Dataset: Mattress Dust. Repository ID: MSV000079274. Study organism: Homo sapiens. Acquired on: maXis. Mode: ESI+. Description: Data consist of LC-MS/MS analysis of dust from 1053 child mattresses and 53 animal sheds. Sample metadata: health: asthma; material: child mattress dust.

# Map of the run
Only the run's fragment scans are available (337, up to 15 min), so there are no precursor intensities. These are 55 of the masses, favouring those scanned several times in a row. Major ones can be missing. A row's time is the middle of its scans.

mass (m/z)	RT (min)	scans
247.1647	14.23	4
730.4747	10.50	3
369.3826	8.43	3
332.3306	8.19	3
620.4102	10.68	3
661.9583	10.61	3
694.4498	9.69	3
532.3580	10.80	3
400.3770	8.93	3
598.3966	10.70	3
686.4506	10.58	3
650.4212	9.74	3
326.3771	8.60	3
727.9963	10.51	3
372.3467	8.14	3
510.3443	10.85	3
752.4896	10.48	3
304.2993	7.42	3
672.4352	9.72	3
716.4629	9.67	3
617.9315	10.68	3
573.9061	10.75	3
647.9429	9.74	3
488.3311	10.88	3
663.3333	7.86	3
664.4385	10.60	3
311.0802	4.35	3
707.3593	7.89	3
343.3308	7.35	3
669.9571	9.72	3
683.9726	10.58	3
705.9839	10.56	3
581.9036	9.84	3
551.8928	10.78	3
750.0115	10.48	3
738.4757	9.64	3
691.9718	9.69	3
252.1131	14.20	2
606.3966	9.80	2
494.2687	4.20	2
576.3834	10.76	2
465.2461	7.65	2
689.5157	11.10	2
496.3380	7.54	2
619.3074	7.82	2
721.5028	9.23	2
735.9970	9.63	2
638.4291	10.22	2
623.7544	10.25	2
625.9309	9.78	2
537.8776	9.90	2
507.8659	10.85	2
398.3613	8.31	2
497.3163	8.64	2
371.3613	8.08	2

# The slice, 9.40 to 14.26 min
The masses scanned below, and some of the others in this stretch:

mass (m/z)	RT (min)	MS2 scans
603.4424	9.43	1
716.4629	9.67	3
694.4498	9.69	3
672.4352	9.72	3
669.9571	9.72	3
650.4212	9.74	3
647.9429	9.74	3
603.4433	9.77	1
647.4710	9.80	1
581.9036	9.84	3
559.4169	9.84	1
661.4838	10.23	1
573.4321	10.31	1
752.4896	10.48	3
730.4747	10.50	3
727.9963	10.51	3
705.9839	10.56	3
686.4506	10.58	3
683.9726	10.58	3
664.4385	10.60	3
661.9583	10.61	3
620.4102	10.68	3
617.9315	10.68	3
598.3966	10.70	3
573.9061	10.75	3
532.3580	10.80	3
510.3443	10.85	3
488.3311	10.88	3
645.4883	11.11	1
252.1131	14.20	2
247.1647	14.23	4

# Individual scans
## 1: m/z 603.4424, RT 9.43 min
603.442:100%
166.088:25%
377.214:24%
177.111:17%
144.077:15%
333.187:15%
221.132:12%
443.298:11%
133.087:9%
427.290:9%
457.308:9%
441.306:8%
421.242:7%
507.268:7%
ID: Ion C31H64NaO9+, likely [M+Na]+ of C31H64O9; structure open. Estimated probability 0.73.
Peak formulas, by exact mass:
- m/z 427.290 C20H43O9+
- m/z 441.306 C21H45O9+
- m/z 443.298 C22H44NaO7+
- m/z 457.308 C23H46NaO7+
- m/z 603.442 C31H64NaO9+ (precursor)
Possible structures for C31H64O9 [M+Na]+ (probability):
- CCCCCCCCCCCCCCCOCCOCCOCCOCCOCCOCCOCCOCCO: 0.27
- CCCCCCCCCCCCCOCCOCCOCCOCCOCCOCCOCCOCCOCC: 0.16
- CCCCCCCCCCCCOCC(C)OCC(C)OCC(C)OCCOCCOCCOCCOCCO: 0.04
- none of these: 0.53

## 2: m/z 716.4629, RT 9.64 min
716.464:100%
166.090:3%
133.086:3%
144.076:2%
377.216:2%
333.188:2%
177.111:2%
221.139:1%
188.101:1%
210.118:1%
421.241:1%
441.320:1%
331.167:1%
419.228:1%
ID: Tentative composition C34H70NO12S+. A better scan would help confirm this. Estimated probability 0.73.
Peak formulas, by exact mass:
- m/z 210.118 C8H20NO3S+
- m/z 331.167 C23H23O2+
- m/z 716.464 C34H70NO12S+ (precursor)

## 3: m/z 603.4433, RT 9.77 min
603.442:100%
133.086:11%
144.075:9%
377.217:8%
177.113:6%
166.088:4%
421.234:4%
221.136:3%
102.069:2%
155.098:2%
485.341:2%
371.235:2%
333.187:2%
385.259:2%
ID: Ion C31H64NaO9+, likely [M+Na]+ of C31H64O9; structure open. Estimated probability 0.71.
Peak formulas, by exact mass:
- m/z 385.259 C19H38NaO6+
- m/z 485.341 C25H50NaO7+
- m/z 603.442 C31H64NaO9+ (precursor)
Possible structures for C31H64O9 [M+Na]+ (probability):
- CCCCCCCCCCCCCCCOCCOCCOCCOCCOCCOCCOCCOCCO: 0.36
- CCCCCCCCCCCCCOCCOCCOCCOCCOCCOCCOCCOCCOCC: 0.17
- CCCCCCCCCCCCOCC(C)OCC(C)OCC(C)OCCOCCOCCOCCOCCO: 0.06
- CCCCCCCCCCCCCOCC(C)OCC(C)OCCOCCOCCOCCOCCOCCO: 0.06
- none of these: 0.35

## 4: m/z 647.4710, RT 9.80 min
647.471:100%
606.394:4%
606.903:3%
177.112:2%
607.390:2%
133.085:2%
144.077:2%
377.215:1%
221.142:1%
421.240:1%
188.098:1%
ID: Tentative composition C33H68NaO10+. A better scan would help confirm this.

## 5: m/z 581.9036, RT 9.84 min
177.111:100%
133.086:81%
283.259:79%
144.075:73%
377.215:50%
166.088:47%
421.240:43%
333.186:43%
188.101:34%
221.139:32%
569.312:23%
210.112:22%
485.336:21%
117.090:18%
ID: No confident formula. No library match.

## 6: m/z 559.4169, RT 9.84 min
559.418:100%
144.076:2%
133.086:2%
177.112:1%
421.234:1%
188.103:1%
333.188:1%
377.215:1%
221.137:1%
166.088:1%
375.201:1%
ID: Ion C29H60NaO8+, likely [M+Na]+ of C29H60O8; structure open. Estimated probability 0.73. Class: Organooxygen compounds.
Peak formulas, by exact mass:
- m/z 375.201 C16H32NaO8+
- m/z 559.418 C29H60NaO8+ (precursor)
Possible structures for C29H60O8 [M+Na]+ (probability):
- CCCCCCCCCCCCCOCCOCCOCCOCCOCCOCCOCCOCC: 0.36
- CCCCCCCCCCCCCCCOCCOCCOCCOCCOCCOCCOCCO: 0.15
- CCCCCCCCCCCCOCCOCCOCCOCCOCCCCCOCCOCCO: 0.04
- none of these: 0.45

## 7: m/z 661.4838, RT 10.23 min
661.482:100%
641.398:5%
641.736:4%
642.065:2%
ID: Ion formula C34H70NaO10+; adduct and structure open. Another ion of the same compound would help confirm this.

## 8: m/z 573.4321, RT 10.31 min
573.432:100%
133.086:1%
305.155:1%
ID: Tentatively CCCCCCCCCCCCCCCCOCCOCCOCCOCCOCCOCCOCCO or a related isomer (C30H62O8, [M+Na]+). A better scan would help confirm this. Estimated probability 0.55.

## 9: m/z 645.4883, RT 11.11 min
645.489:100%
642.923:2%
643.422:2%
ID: Tentative composition C34H70NaO9+. Another ion of the same compound would help confirm this.

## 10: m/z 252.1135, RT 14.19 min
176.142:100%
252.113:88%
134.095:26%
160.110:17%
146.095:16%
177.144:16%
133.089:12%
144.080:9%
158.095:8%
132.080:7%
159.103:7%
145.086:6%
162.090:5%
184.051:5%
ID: Formula candidates: C14H19ClNO+, score 0.09. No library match.

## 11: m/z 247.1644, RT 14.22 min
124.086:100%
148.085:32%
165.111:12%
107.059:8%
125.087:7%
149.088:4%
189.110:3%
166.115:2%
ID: Tentative composition C12H19N6+. Estimated probability 0.74.
Peak formulas, by exact mass:
- m/z 107.059 C6H7N2+
- m/z 124.086 C6H10N3+
- m/z 148.085 C8H10N3+ (C4H9N3 lost)

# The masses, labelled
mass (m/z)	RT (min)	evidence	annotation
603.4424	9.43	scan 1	probably C31H64O9 [M+Na]+
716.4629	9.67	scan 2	tentatively C34H70NO12S+, in a PEG-type series, so probably a contaminant
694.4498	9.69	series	probably an ethoxylated polymer, one of a series with steps of C2H4O
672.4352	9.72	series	probably an ethoxylated polymer, one of a series with steps of C2H4O
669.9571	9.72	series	probably an ethoxylated polymer, one of a series with steps of C2H4O
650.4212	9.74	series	probably an ethoxylated polymer, one of a series with steps of C2H4O
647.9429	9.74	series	probably an ethoxylated polymer, one of a series with steps of C2H4O
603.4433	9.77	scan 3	probably C31H64O9 [M+Na]+
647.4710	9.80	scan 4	tentatively C33H68NaO10+
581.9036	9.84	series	probably an ethoxylated polymer, one of a series with steps of C2H4O
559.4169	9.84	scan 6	probably C29H60O8 [M+Na]+
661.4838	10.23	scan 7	probably C34H70NaO10+
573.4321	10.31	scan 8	tentatively CCCCCCCCCCCCCCCCOCCOCCOCCOCCOCCOCCOCCO or an isomer, C30H62O8 [M+Na]+, usually a lab contaminant
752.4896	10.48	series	probably an ethoxylated polymer, one of a series with steps of C2H4O
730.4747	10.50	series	probably an ethoxylated polymer, one of a series with steps of C2H4O
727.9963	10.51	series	probably an ethoxylated polymer, one of a series with steps of C2H4O
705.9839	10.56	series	probably an ethoxylated polymer, one of a series with steps of C2H4O
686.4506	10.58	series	probably an ethoxylated polymer, one of a series with steps of C2H4O
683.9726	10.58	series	probably an ethoxylated polymer, one of a series with steps of C2H4O
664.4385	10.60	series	probably an ethoxylated polymer, one of a series with steps of C2H4O
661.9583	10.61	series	probably an ethoxylated polymer, one of a series with steps of C2H4O
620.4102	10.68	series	probably an ethoxylated polymer, one of a series with steps of C2H4O
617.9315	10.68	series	probably an ethoxylated polymer, one of a series with steps of C2H4O
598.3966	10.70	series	probably an ethoxylated polymer, one of a series with steps of C2H4O
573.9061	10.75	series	probably an ethoxylated polymer, one of a series with steps of C2H4O
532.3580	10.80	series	probably an ethoxylated polymer, one of a series with steps of C2H4O
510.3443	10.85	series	probably an ethoxylated polymer, one of a series with steps of C2H4O
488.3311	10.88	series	probably an ethoxylated polymer, one of a series with steps of C2H4O
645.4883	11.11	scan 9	tentatively C34H70NaO9+
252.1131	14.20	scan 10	unlabelled
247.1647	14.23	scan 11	tentatively C12H19N6+